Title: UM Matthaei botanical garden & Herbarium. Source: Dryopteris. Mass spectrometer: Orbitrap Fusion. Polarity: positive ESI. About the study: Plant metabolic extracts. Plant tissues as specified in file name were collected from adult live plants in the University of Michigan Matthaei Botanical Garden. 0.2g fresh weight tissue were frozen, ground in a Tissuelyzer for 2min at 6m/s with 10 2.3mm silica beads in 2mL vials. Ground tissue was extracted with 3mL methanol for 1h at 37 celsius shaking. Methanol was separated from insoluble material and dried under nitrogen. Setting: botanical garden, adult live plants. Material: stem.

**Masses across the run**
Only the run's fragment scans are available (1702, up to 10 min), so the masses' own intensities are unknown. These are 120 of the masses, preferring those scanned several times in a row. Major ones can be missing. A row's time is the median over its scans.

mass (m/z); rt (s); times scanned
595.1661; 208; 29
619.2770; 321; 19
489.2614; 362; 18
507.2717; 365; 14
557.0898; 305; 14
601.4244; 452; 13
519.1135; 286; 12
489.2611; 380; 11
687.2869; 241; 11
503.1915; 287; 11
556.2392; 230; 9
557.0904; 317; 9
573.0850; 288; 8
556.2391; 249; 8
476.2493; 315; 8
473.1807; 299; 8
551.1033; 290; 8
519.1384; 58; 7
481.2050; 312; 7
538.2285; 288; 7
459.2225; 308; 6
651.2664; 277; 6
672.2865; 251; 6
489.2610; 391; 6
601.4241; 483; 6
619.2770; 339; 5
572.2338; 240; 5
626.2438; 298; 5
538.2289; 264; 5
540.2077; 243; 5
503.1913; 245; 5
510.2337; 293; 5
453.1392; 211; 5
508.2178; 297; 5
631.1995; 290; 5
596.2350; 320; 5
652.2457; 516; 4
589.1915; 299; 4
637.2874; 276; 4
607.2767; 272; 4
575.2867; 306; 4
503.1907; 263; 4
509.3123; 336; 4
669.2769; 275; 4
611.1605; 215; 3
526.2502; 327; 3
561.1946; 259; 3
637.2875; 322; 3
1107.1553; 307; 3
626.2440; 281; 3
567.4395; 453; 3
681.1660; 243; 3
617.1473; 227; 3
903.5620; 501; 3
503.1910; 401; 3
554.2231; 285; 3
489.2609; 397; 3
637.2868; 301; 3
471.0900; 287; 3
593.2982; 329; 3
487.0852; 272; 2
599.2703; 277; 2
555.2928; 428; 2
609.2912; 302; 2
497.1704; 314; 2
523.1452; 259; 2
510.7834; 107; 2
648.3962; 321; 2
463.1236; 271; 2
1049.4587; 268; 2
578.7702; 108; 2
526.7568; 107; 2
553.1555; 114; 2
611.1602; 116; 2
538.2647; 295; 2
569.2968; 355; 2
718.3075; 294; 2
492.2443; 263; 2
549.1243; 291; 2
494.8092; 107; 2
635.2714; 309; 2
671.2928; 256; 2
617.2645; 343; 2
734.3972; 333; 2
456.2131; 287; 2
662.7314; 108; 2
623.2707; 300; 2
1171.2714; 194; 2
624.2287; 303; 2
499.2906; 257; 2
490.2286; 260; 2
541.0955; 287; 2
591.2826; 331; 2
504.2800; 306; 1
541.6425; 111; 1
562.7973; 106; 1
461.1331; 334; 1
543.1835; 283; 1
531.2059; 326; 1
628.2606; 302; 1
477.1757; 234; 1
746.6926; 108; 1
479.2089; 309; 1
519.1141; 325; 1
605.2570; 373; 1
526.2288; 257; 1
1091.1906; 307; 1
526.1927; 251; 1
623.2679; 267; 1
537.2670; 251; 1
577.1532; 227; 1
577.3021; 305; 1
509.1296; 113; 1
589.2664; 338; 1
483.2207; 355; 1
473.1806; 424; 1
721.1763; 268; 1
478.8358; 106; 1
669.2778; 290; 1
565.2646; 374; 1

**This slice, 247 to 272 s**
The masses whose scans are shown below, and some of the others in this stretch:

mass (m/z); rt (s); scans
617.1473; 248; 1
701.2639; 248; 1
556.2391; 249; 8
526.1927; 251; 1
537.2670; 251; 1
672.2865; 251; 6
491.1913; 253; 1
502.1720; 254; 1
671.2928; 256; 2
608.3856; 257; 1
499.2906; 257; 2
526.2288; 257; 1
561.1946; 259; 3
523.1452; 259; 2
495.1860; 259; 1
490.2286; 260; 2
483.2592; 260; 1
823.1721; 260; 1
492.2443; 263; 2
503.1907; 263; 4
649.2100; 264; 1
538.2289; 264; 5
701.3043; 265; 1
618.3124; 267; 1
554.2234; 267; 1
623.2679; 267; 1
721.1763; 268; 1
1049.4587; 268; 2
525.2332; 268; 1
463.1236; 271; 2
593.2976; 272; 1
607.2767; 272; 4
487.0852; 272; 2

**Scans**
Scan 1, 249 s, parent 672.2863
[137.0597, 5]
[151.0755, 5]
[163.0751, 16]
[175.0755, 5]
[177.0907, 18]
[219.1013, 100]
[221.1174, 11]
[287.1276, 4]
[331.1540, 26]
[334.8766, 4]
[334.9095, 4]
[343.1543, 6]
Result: Tentatively COc1cc(C2c3cc(OC4OC(CO)C(O)C(O)C4O)c(OC)cc3CC(CO)C2COC2OCC(O)C(O)C2O)ccc1O or a related isomer (C31H42O15, [M+NH4]+).
Annotated peaks: 137.0597 C8H9O2+; 151.0755 C9H11O2+; 163.0751 C10H11O2+; 175.0755 C11H11O2+; 177.0907 C11H13O2+; 219.1013 C13H15O3+; 221.1174 C13H17O3+; 287.1276 C17H19O4+; 331.1540 C19H23O5+; 343.1543 C20H23O5+

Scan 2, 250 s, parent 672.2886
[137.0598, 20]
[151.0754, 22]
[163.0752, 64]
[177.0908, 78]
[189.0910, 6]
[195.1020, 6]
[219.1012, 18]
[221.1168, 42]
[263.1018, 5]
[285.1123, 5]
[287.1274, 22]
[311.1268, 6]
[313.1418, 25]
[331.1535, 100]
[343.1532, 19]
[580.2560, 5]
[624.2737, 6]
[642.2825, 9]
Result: C31H46NO15+; most likely C31H42O15 as [M+NH4]+. No structure assigned. Likely class: 2-arylbenzofuran flavonoids.
Annotated peaks: 137.0598 C8H9O2+; 151.0754 C9H11O2+; 163.0752 C10H11O2+; 177.0908 C11H13O2+; 189.0910 C12H13O2+; 195.1020 C11H15O3+; 219.1012 C13H15O3+; 221.1168 C13H17O3+; 285.1123 C17H17O4+; 287.1274 C17H19O4+; 311.1268 C19H19O4+; 331.1535 C19H23O5+; 343.1532 C20H23O5+
Ranked candidates for C31H42O15 [M+NH4]+: COc1cc(C2Oc3c(OC)cc(CCCO)cc3C2COC2OC(COC3OCC(O)(CO)C3O)C(O)C(O)C2O)ccc1O 0.08; COc1cc(C2Oc3c(OC)cc(CCCO)cc3C2COC2OC(COC3OCC(O)C(O)C3O)C(O)C(O)C2O)ccc1O (in silico) 0.05; something else 0.87

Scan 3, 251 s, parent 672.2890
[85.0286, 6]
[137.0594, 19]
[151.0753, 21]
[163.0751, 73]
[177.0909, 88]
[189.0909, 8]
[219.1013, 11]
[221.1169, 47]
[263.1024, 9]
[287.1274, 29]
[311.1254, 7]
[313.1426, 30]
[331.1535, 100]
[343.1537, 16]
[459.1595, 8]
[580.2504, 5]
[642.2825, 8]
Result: C31H46NO15+; most likely C31H42O15 as [M+NH4]+. No structure assigned. Likely class: 2-arylbenzofuran flavonoids.
Annotated peaks: 85.0286 C4H5O2+; 137.0594 C8H9O2+; 151.0753 C9H11O2+; 163.0751 C10H11O2+; 177.0909 C11H13O2+; 189.0909 C12H13O2+; 219.1013 C13H15O3+; 221.1169 C13H17O3+; 287.1274 C17H19O4+; 313.1426 C19H21O4+; 331.1535 C19H23O5+; 343.1537 C20H23O5+
Ranked candidates for C31H42O15 [M+NH4]+: COc1cc(C2Oc3c(OC)cc(CCCO)cc3C2COC2OC(COC3OCC(O)(CO)C3O)C(O)C(O)C2O)ccc1O 0.08; COc1cc(C2Oc3c(OC)cc(CCCO)cc3C2COC2OC(COC3OCC(O)C(O)C3O)C(O)C(O)C2O)ccc1O (in silico) 0.05; something else 0.87

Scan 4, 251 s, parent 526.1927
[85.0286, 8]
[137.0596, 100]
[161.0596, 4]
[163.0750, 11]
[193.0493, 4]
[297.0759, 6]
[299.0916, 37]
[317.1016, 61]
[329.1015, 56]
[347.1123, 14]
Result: C24H32NO12+; most likely C24H28O12 as [M+NH4]+. No structure assigned.
Annotated peaks: 85.0286 C4H5O2+; 137.0596 C8H9O2+; 161.0596 C10H9O2+; 163.0750 C10H11O2+; 193.0493 C10H9O4+; 299.0916 C17H15O5+; 317.1016 C17H17O6+; 329.1015 C18H17O6+; 347.1123 C18H19O7+

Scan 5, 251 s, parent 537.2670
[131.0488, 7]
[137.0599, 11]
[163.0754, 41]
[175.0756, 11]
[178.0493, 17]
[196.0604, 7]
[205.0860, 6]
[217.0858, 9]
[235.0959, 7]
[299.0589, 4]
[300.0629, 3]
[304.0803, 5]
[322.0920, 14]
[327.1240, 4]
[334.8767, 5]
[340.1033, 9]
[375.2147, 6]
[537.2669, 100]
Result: C26H42NaO10+; most likely C26H42O10 as [M+Na]+. No structure assigned. Another ion of the same compound would help confirm this.
Annotated peaks: 131.0488 C9H7O+; 137.0599 C8H9O2+; 163.0754 C10H11O2+; 175.0756 C11H11O2+; 205.0860 C12H13O3+; 217.0858 C13H13O3+; 235.0959 C13H15O4+; 304.0803 C12H16O9+•; 375.2147 C20H32NaO5+; 537.2669 C26H42NaO10+ (precursor)

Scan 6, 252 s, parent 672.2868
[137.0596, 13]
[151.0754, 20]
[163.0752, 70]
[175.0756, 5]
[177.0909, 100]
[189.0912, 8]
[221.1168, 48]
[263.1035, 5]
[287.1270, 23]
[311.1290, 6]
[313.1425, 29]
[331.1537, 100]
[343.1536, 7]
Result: C31H46NO15+; most likely C31H42O15 as [M+NH4]+. No structure assigned.
Annotated peaks: 137.0596 C8H9O2+; 151.0754 C9H11O2+; 163.0752 C10H11O2+; 175.0756 C11H11O2+; 177.0909 C11H13O2+; 189.0912 C12H13O2+; 221.1168 C13H17O3+; 287.1270 C17H19O4+; 311.1290 C19H19O4+; 313.1425 C19H21O4+; 331.1537 C19H23O5+; 343.1536 C20H23O5+
Ranked candidates for C31H42O15 [M+NH4]+: COc1cc(C2Oc3c(OC)cc(CCCO)cc3C2COC2OC(COC3OCC(O)(CO)C3O)C(O)C(O)C2O)ccc1O 0.08; COc1cc(C2Oc3c(OC)cc(CCCO)cc3C2COC2OC(COC3OCC(O)C(O)C3O)C(O)C(O)C2O)ccc1O (in silico) 0.05; something else 0.87

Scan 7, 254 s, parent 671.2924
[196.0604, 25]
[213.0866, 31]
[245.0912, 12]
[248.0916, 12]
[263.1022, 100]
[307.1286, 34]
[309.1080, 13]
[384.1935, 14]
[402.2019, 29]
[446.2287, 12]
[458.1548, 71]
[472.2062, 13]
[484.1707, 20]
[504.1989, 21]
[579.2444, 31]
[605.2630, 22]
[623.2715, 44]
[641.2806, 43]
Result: Tentative composition C32H47O15+. A better scan would help confirm this. Much of the strong signal is not assigned to this ion.

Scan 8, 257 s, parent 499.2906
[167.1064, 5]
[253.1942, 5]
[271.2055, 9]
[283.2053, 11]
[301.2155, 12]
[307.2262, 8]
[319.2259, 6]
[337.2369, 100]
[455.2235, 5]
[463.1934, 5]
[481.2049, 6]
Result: C26H43O9+; most likely C26H42O9 as [M+H]+. No structure assigned.
Annotated peaks: 167.1064 C10H15O2+; 253.1942 C19H25+; 271.2055 C19H27O+; 301.2155 C20H29O2+; 307.2262 C19H31O3+; 319.2259 C20H31O3+; 337.2369 C20H33O4+

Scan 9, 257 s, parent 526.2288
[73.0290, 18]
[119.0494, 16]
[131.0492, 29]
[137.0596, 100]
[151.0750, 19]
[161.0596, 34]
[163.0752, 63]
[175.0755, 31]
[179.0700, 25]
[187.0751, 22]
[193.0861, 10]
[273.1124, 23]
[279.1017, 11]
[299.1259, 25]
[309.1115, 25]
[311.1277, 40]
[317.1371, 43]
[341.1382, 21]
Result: C25H36NO11+; most likely C25H32O11 as [M+NH4]+. No structure assigned.
Annotated peaks: 73.0290 C3H5O2+; 119.0494 C8H7O+; 131.0492 C9H7O+; 137.0596 C8H9O2+; 151.0750 C9H11O2+; 161.0596 C10H9O2+; 163.0752 C10H11O2+; 175.0755 C11H11O2+; 179.0700 C10H11O3+; 187.0751 C12H11O2+; 193.0861 C11H13O3+; 273.1124 C16H17O4+; 279.1017 C18H15O3+; 317.1371 C18H21O5+
Ranked candidates for C25H32O11 [M+NH4]+: COc1cc(C=CCO)ccc1OC(CO)C(O)c1ccc(OC2OCC(O)C(O)C2O)c(OC)c1 (in silico) 0.07; COc1cc(C(O)C(COC2OCC(O)C(O)C2O)Oc2ccc(C=CCO)cc2OC)ccc1O (in silico) 0.04; something else 0.89

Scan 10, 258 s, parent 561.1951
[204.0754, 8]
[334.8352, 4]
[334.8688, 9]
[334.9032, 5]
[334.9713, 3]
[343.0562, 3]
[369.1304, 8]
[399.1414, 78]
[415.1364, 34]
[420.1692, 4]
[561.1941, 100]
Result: C26H34NaO12+; most likely C26H34O12 as [M+Na]+. No structure assigned.
Annotated peaks: 204.0754 C10H13NaO3+•; 369.1304 C19H22NaO6+; 399.1414 C20H24NaO7+; 415.1364 C20H24NaO8+; 561.1941 C26H34NaO12+ (precursor)
Ranked candidates for C26H34O12 [M+Na]+: COc1cc(CCCO)ccc1OC(CO)C(=O)c1ccc(OC2OC(CO)C(O)C(O)C2O)c(OC)c1 (in silico) 0.15; something else 0.85

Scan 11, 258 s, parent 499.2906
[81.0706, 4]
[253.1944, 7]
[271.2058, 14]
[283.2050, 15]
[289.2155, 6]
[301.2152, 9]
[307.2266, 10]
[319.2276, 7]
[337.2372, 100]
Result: C26H43O9+; most likely C26H42O9 as [M+H]+. No structure assigned.
Annotated peaks: 81.0706 C6H9+; 253.1944 C19H25+; 271.2058 C19H27O+; 289.2155 C19H29O2+; 301.2152 C20H29O2+; 307.2266 C19H31O3+; 319.2276 C20H31O3+; 337.2372 C20H33O4+

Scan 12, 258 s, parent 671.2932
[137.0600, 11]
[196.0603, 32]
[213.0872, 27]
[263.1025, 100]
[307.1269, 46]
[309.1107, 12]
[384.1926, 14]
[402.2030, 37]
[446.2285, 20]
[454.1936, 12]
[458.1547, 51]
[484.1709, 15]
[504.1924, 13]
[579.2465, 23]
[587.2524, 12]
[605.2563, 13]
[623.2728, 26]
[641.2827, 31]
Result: Composition C32H47O15+; not identified further. A better scan would help confirm this. Much of the strong signal is not assigned to this ion.

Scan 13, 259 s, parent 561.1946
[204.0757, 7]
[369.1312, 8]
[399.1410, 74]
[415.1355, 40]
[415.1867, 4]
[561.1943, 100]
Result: C26H34NaO12+; most likely C26H34O12 as [M+Na]+. No structure assigned.
Annotated peaks: 369.1312 C19H22NaO6+; 399.1410 C20H24NaO7+; 415.1355 C20H24NaO8+; 561.1943 C26H34NaO12+ (precursor)
Ranked candidates for C26H34O12 [M+Na]+: COc1cc(CCCO)ccc1OC(CO)C(=O)c1ccc(OC2OC(CO)C(O)C(O)C2O)c(OC)c1 (in silico) 0.15; something else 0.85

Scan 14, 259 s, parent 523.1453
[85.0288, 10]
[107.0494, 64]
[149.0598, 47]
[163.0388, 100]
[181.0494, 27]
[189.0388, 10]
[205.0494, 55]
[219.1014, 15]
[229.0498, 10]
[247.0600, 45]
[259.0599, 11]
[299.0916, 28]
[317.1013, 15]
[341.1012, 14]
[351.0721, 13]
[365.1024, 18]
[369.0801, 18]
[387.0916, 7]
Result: C24H27O13+; most likely C24H26O13 as [M+H]+. No structure assigned.
Annotated peaks: 85.0288 C4H5O2+; 107.0494 C7H7O+; 149.0598 C9H9O2+; 163.0388 C9H7O3+; 181.0494 C9H9O4+; 189.0388 C7H9O6+; 205.0494 C11H9O4+; 219.1014 C13H15O3+; 229.0498 C13H9O4+; 247.0600 C13H11O5+; 259.0599 C14H11O5+; 299.0916 C17H15O5+; 317.1013 C17H17O6+; 341.1012 C19H17O6+; 351.0721 C16H15O9+; 365.1024 C21H17O6+; 369.0801 C16H17O10+; 387.0916 C16H19O11+

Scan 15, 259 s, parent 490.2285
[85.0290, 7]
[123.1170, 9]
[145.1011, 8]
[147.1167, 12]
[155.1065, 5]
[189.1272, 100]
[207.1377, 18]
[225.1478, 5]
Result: C22H36NO11+; most likely C22H32O11 as [M+NH4]+. No structure assigned.
Annotated peaks: 85.0290 C4H5O2+; 123.1170 C9H15+; 145.1011 C11H13+; 147.1167 C11H15+; 155.1065 C9H15O2+; 189.1272 C13H17O+; 207.1377 C13H19O2+; 225.1478 C13H21O3+

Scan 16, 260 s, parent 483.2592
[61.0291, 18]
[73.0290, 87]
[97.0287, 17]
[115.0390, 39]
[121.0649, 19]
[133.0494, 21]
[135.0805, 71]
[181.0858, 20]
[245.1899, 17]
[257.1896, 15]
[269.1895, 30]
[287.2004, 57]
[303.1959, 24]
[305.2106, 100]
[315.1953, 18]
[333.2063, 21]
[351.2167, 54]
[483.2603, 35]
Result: C25H39O9+; most likely C25H38O9 as [M+H]+. No structure assigned.
Annotated peaks: 61.0291 C2H5O2+; 73.0290 C3H5O2+; 97.0287 C5H5O2+; 115.0390 C5H7O3+; 121.0649 C8H9O+; 133.0494 C5H9O4+; 135.0805 C9H11O+; 181.0858 C10H13O3+; 245.1899 C17H25O+; 257.1896 C18H25O+; 269.1895 C19H25O+; 287.2004 C19H27O2+; 303.1959 C19H27O3+; 305.2106 C19H29O3+; 315.1953 C20H27O3+; 333.2063 C20H29O4+; 351.2167 C20H31O5+; 483.2603 C25H39O9+ (precursor)

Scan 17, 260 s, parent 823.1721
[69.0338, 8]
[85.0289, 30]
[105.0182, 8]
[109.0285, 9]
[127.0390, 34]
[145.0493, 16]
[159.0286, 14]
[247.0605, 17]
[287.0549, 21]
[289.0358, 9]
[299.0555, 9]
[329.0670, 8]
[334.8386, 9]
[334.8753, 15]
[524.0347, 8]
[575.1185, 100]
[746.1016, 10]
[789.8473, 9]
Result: Tentative composition C39H35O20+.
Annotated peaks: 69.0338 C4H5O+; 85.0289 C4H5O2+; 105.0182 C3H5O4+; 109.0285 C6H5O2+; 127.0390 C6H7O3+; 145.0493 C6H9O4+; 159.0286 C6H7O5+; 247.0605 C13H11O5+; 287.0549 C15H11O6+; 289.0358 C14H9O7+; 299.0555 C16H11O6+; 329.0670 C17H13O7+; 575.1185 C30H23O12+

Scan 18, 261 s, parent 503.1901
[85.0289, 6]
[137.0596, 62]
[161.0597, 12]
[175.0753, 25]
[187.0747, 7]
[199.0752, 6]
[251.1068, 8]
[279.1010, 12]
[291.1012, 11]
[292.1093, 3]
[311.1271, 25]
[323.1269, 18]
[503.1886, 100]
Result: Composition C26H31O10+; not identified further.
Annotated peaks: 85.0289 C4H5O2+; 137.0596 C8H9O2+; 161.0597 C10H9O2+; 175.0753 C11H11O2+; 187.0747 C12H11O2+; 199.0752 C13H11O2+; 251.1068 C17H15O2+; 279.1010 C18H15O3+; 291.1012 C19H15O3+; 311.1271 C19H19O4+; 323.1269 C20H19O4+; 503.1886 C26H31O10+ (precursor)

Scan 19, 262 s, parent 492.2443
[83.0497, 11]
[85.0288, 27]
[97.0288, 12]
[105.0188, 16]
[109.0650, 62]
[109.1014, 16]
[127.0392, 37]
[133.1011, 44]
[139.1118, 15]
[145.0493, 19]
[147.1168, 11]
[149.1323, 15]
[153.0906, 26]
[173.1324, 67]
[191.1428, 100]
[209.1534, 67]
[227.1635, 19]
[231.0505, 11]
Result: C22H38NO11+; most likely C22H34O11 as [M+NH4]+. No structure assigned.
Annotated peaks: 83.0497 C5H7O+; 85.0288 C4H5O2+; 97.0288 C5H5O2+; 105.0188 C3H5O4+; 109.0650 C7H9O+; 109.1014 C8H13+; 127.0392 C6H7O3+; 133.1011 C10H13+; 139.1118 C9H15O+; 145.0493 C6H9O4+; 147.1168 C11H15+; 149.1323 C11H17+; 153.0906 C9H13O2+; 173.1324 C13H17+; 191.1428 C13H19O+; 209.1534 C13H21O2+; 227.1635 C13H23O3+; 231.0505 C9H11O7+

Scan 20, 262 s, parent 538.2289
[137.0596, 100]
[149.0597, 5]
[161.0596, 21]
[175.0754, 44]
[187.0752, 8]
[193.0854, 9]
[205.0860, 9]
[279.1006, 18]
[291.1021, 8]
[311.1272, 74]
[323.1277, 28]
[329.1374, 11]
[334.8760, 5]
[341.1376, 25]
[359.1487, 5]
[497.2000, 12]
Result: Tentatively COc1cc(C2Oc3c(OC)cc(C=CCO)cc3C2COC2OC(CO)C(O)C(O)C2O)ccc1O or a related isomer (C26H32O11, [M+NH4]+).
Annotated peaks: 137.0596 C8H9O2+; 149.0597 C9H9O2+; 161.0596 C10H9O2+; 175.0754 C11H11O2+; 187.0752 C12H11O2+; 193.0854 C11H13O3+; 205.0860 C12H13O3+; 279.1006 C18H15O3+; 291.1021 C19H15O3+; 311.1272 C19H19O4+; 329.1374 C19H21O5+; 341.1376 C20H21O5+; 359.1487 C20H23O6+; 497.2000 C24H33O11+

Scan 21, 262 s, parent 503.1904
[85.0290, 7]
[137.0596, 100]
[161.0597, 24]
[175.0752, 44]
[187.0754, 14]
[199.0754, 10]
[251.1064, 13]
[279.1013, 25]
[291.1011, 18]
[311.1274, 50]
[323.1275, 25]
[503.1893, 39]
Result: Elutes with scan 20, and together they fit one molecule, C26H32O11, as [M+NH4]+ there and [M+H-H2O]+ here. That would make the ion C26H31O10+.
Annotated peaks: 85.0290 C4H5O2+; 137.0596 C8H9O2+; 161.0597 C10H9O2+; 175.0752 C11H11O2+; 187.0754 C12H11O2+; 199.0754 C13H11O2+; 251.1064 C17H15O2+; 279.1013 C18H15O3+; 291.1011 C19H15O3+; 311.1274 C19H19O4+; 323.1275 C20H19O4+; 503.1893 C26H31O10+ (precursor)

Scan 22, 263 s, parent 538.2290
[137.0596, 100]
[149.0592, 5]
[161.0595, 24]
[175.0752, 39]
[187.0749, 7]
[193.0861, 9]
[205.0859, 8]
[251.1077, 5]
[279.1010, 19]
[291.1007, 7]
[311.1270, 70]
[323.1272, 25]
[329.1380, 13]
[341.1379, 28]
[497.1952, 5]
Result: Tentatively COc1cc(C2Oc3c(OC)cc(C=CCO)cc3C2COC2OC(CO)C(O)C(O)C2O)ccc1O or a related isomer (C26H32O11, [M+NH4]+).
Annotated peaks: 137.0596 C8H9O2+; 149.0592 C9H9O2+; 161.0595 C10H9O2+; 175.0752 C11H11O2+; 187.0749 C12H11O2+; 193.0861 C11H13O3+; 205.0859 C12H13O3+; 251.1077 C17H15O2+; 279.1010 C18H15O3+; 291.1007 C19H15O3+; 311.1270 C19H19O4+; 329.1380 C19H21O5+; 341.1379 C20H21O5+

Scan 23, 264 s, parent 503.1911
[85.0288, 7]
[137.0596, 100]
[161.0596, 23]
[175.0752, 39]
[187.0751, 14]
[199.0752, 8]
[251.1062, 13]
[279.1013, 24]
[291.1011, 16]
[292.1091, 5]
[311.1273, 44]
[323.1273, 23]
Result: Appears at about the same time as scan 20, and together they fit one molecule, C26H32O11, as [M+NH4]+ there and [M+H-H2O]+ here. The ion is then C26H31O10+.
Annotated peaks: 85.0288 C4H5O2+; 137.0596 C8H9O2+; 161.0596 C10H9O2+; 175.0752 C11H11O2+; 187.0751 C12H11O2+; 199.0752 C13H11O2+; 251.1062 C17H15O2+; 279.1013 C18H15O3+; 291.1011 C19H15O3+; 311.1273 C19H19O4+; 323.1273 C20H19O4+

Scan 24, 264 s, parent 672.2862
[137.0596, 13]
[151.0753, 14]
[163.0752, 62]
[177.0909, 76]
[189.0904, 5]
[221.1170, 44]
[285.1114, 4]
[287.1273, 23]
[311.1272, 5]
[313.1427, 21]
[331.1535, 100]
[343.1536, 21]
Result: C31H46NO15+; most likely C31H42O15 as [M+NH4]+. No structure assigned. Likely class: 2-arylbenzofuran flavonoids.
Annotated peaks: 137.0596 C8H9O2+; 151.0753 C9H11O2+; 163.0752 C10H11O2+; 177.0909 C11H13O2+; 189.0904 C12H13O2+; 221.1170 C13H17O3+; 285.1114 C17H17O4+; 287.1273 C17H19O4+; 311.1272 C19H19O4+; 313.1427 C19H21O4+; 331.1535 C19H23O5+; 343.1536 C20H23O5+
Ranked candidates for C31H42O15 [M+NH4]+: COc1cc(C2Oc3c(OC)cc(CCCO)cc3C2COC2OC(COC3OCC(O)(CO)C3O)C(O)C(O)C2O)ccc1O 0.08; COc1cc(C2Oc3c(OC)cc(CCCO)cc3C2COC2OC(COC3OCC(O)C(O)C3O)C(O)C(O)C2O)ccc1O (in silico) 0.05; something else 0.87

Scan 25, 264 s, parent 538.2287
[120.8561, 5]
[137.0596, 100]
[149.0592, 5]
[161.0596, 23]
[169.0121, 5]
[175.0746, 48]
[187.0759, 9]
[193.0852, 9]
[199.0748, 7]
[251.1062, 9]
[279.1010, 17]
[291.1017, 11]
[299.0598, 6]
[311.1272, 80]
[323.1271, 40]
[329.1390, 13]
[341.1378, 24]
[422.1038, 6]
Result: C26H32O11, [M+NH4]+: Dehydrodiconiferyl alcohol 4-O-beta-D-glucopyranoside or an isomer (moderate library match). COc1cc(C2Oc3c(OC)cc(C=CCO)cc3C2CO)ccc1OC1OC(CO)C(O)C(O)C1O.
Annotated peaks: 137.0596 C8H9O2+; 149.0592 C9H9O2+; 161.0596 C10H9O2+; 175.0746 C11H11O2+; 187.0759 C12H11O2+; 193.0852 C11H13O3+; 199.0748 C13H11O2+; 251.1062 C17H15O2+; 279.1010 C18H15O3+; 291.1017 C19H15O3+; 311.1272 C19H19O4+; 329.1390 C19H21O5+; 341.1378 C20H21O5+

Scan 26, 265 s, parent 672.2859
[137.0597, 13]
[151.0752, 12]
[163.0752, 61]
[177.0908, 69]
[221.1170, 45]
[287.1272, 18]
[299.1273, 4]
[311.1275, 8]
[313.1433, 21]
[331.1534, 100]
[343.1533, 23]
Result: C31H46NO15+; most likely C31H42O15 as [M+NH4]+. No structure assigned. Likely class: 2-arylbenzofuran flavonoids.
Annotated peaks: 137.0597 C8H9O2+; 151.0752 C9H11O2+; 163.0752 C10H11O2+; 177.0908 C11H13O2+; 221.1170 C13H17O3+; 287.1272 C17H19O4+; 299.1273 C18H19O4+; 311.1275 C19H19O4+; 313.1433 C19H21O4+; 331.1534 C19H23O5+; 343.1533 C20H23O5+
Ranked candidates for C31H42O15 [M+NH4]+: COc1cc(C2Oc3c(OC)cc(CCCO)cc3C2COC2OC(COC3OCC(O)(CO)C3O)C(O)C(O)C2O)ccc1O 0.08; COc1cc(C2Oc3c(OC)cc(CCCO)cc3C2COC2OC(COC3OCC(O)C(O)C3O)C(O)C(O)C2O)ccc1O (in silico) 0.05; something else 0.87

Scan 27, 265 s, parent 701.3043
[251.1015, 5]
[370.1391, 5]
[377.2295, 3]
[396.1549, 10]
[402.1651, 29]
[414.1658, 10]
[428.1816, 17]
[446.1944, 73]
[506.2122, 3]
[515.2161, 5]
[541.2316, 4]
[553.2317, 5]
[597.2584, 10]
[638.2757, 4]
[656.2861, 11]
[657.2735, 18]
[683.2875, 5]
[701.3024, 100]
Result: Neutral losses: CH3NO to 656.2861.

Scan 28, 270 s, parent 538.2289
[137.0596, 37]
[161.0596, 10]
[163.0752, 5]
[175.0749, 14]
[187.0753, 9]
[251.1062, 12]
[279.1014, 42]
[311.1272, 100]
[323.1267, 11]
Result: Tentatively Dehydrodiconiferyl alcohol 4-O-beta-D-glucopyranoside, COc1cc(C2Oc3c(OC)cc(C=CCO)cc3C2CO)ccc1OC1OC(CO)C(O)C(O)C1O or a related isomer (C26H32O11, [M+NH4]+).
Annotated peaks: 137.0596 C8H9O2+; 161.0596 C10H9O2+; 163.0752 C10H11O2+; 175.0749 C11H11O2+; 187.0753 C12H11O2+; 251.1062 C17H15O2+; 279.1014 C18H15O3+; 311.1272 C19H19O4+

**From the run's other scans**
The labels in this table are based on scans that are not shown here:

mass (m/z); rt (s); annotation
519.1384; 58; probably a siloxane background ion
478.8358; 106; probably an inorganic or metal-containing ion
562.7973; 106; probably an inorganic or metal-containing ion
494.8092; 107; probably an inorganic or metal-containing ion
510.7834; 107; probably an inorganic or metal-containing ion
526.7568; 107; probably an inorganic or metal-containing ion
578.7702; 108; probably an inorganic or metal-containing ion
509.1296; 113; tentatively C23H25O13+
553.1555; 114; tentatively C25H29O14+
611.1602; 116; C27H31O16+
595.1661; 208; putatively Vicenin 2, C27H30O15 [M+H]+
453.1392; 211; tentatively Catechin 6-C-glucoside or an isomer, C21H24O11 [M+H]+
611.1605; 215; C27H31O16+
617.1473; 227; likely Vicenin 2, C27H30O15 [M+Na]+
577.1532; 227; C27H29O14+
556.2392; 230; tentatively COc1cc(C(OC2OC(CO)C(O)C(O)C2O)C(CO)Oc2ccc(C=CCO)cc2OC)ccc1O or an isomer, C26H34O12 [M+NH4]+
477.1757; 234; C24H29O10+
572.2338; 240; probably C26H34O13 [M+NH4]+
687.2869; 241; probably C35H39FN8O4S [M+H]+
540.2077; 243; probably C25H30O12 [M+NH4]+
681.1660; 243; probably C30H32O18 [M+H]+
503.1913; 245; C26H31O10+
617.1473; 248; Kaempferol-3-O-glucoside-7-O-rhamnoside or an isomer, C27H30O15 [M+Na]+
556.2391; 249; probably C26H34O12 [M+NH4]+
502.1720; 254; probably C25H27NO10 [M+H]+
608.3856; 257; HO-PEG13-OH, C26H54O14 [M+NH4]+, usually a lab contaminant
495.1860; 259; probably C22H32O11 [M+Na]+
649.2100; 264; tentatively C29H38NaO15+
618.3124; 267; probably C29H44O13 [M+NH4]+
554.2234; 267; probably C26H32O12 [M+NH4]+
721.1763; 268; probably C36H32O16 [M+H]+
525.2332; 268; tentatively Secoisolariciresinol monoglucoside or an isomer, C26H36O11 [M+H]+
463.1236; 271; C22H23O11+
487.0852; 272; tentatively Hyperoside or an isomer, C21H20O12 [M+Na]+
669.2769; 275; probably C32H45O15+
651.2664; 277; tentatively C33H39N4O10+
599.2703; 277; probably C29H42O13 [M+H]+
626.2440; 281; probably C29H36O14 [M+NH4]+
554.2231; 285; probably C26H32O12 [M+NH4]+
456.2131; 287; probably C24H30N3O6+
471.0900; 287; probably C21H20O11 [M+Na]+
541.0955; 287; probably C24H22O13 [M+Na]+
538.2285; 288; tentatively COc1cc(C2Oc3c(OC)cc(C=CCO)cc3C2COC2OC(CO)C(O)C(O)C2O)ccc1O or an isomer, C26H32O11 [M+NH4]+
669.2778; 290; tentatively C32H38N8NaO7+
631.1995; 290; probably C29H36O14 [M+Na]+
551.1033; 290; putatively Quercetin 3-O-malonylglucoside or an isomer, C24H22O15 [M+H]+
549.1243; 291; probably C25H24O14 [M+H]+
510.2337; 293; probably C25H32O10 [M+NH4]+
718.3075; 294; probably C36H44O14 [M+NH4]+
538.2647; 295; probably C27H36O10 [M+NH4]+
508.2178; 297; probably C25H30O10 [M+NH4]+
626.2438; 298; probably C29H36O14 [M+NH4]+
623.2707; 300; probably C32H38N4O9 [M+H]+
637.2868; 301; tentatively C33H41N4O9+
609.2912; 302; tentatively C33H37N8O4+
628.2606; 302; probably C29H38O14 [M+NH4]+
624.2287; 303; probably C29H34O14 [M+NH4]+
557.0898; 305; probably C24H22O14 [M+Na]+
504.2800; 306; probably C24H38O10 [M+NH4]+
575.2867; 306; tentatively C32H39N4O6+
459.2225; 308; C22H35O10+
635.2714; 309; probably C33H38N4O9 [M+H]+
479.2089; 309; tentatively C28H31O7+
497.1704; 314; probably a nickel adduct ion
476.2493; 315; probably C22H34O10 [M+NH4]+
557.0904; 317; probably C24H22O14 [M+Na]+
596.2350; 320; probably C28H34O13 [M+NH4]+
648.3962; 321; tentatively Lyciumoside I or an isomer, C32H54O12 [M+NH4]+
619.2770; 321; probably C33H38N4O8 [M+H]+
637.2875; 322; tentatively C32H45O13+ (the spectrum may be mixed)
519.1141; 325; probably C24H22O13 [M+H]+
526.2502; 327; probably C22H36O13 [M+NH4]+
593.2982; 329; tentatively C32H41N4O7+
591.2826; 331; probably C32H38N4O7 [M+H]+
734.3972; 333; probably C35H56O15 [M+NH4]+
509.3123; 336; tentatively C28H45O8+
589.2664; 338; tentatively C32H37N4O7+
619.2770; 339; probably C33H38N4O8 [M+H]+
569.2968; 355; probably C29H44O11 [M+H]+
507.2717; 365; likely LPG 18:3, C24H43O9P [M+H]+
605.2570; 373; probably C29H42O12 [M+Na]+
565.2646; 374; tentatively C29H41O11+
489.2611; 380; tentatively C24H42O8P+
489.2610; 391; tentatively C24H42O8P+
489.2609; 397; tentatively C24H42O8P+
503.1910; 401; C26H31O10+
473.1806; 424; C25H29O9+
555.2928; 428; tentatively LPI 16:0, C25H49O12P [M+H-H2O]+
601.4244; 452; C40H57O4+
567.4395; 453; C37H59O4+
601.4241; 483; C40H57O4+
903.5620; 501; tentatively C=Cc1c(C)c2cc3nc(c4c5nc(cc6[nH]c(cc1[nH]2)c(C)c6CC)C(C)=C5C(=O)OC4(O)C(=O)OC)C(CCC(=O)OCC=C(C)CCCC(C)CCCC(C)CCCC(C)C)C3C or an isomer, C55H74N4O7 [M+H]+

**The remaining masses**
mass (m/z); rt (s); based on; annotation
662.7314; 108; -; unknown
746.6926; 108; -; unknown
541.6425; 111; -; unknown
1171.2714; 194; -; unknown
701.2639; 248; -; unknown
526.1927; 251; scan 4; probably C24H28O12 [M+NH4]+
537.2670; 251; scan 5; probably C26H42O10 [M+Na]+
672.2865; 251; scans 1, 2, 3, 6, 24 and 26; tentatively COc1cc(C2c3cc(OC4OC(CO)C(O)C(O)C4O)c(OC)cc3CC(CO)C2COC2OCC(O)C(O)C2O)ccc1O or an isomer, C31H42O15 [M+NH4]+
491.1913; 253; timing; probably [M+H-H2O]+ of the molecule that gives 526.2288 (C25H32O11)
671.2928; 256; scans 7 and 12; tentatively C32H47O15+ (the spectrum may be mixed)
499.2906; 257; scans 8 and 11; probably C26H42O9 [M+H]+
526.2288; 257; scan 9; probably C25H32O11 [M+NH4]+
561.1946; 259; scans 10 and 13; probably C26H34O12 [M+Na]+
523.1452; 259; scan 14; probably C24H26O13 [M+H]+
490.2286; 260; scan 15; probably C22H32O11 [M+NH4]+
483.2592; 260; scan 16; probably C25H38O9 [M+H]+
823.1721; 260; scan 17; tentatively C39H35O20+
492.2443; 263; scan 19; probably C22H34O11 [M+NH4]+
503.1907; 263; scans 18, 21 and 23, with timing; probably [M+H-H2O]+ of the molecule that gives 538.2289 (C26H32O11)
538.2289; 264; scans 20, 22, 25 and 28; tentatively COc1cc(C2Oc3c(OC)cc(C=CCO)cc3C2COC2OC(CO)C(O)C(O)C2O)ccc1O or an isomer, C26H32O11 [M+NH4]+
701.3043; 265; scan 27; unknown
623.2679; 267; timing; probably [M+Na]+ of the molecule that gives 618.3124 (C29H44O13)
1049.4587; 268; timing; probably [2M+H]+ of the molecule that gives 525.2332 (tentatively Secoisolariciresinol monoglucoside or an isomer)
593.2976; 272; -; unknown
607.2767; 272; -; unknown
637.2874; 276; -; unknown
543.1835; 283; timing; probably [M+Na]+ of the molecule that gives 538.2285 (C26H32O11)
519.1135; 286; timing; probably [M+H]+ of the molecule that gives 541.0955 (C24H22O13)
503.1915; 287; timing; probably [M+H-H2O]+ of the molecule that gives 538.2285 (C26H32O11)
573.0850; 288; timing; probably [M+Na]+ of the molecule that gives 551.1033 (putatively Quercetin 3-O-malonylglucoside or an isomer)
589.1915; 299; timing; probably [M+H-H2O]+ of the molecule that gives 624.2287 (C29H34O14)
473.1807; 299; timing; probably [M+H-H2O]+ of the molecule that gives 508.2178 (C25H30O10)
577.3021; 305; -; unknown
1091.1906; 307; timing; probably [2M+Na]+ of the molecule that gives 557.0898 (C24H22O14)
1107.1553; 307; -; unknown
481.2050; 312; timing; probably [M+Na]+ of the molecule that gives 476.2493 (C22H34O10)
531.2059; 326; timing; probably [M+Na]+ of the molecule that gives 526.2502 (C22H36O13)
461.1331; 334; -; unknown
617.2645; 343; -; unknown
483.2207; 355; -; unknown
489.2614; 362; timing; probably [M+H-H2O]+ of the molecule that gives 507.2717 (likely LPG 18:3)
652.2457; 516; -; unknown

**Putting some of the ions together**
- At 257 s, 2 masses probably come from one molecule, C25H32O11: 526.2288 [M+NH4]+ and 491.1913 [M+H-H2O]+.
- At 264 s, 2 masses probably come from one molecule, tentatively COc1cc(C2Oc3c(OC)cc(C=CCO)cc3C2COC2OC(CO)C(O)C(O)C2O)ccc1O or an isomer (C26H32O11): 538.2289 [M+NH4]+ and 503.1907 [M+H-H2O]+.
- At 267 s, 2 masses probably come from one molecule, C29H44O13: 618.3124 [M+NH4]+ and 623.2679 [M+Na]+.
- At 268 s, 2 masses probably come from one molecule, tentatively Secoisolariciresinol monoglucoside or an isomer (C26H36O11): 525.2332 [M+H]+ and 1049.4587 [2M+H]+.
- At 287 s, 2 masses probably come from one molecule, C24H22O13: 541.0955 [M+Na]+ and 519.1135 [M+H]+.
- At 288 s, 3 masses probably come from one molecule, tentatively COc1cc(C2Oc3c(OC)cc(C=CCO)cc3C2COC2OC(CO)C(O)C(O)C2O)ccc1O or an isomer (C26H32O11): 538.2285 [M+NH4]+, 543.1835 [M+Na]+ and 503.1915 [M+H-H2O]+.
- At 290 s, 2 masses probably come from one molecule, putatively Quercetin 3-O-malonylglucoside or an isomer (C24H22O15): 551.1033 [M+H]+ and 573.0850 [M+Na]+.
- At 297 s, 2 masses probably come from one molecule, C25H30O10: 508.2178 [M+NH4]+ and 473.1807 [M+H-H2O]+.
- At 303 s, 2 masses probably come from one molecule, C29H34O14: 624.2287 [M+NH4]+ and 589.1915 [M+H-H2O]+.
- At 305 s, 2 masses probably come from one molecule, C24H22O14: 557.0898 [M+Na]+ and 1091.1906 [2M+Na]+.
- At 315 s, 2 masses probably come from one molecule, C22H34O10: 476.2493 [M+NH4]+ and 481.2050 [M+Na]+.
- At 327 s, 2 masses probably come from one molecule, C22H36O13: 526.2502 [M+NH4]+ and 531.2059 [M+Na]+.
- At 365 s, 2 masses probably come from one molecule, likely LPG 18:3 (C24H43O9P): 507.2717 [M+H]+ and 489.2614 [M+H-H2O]+.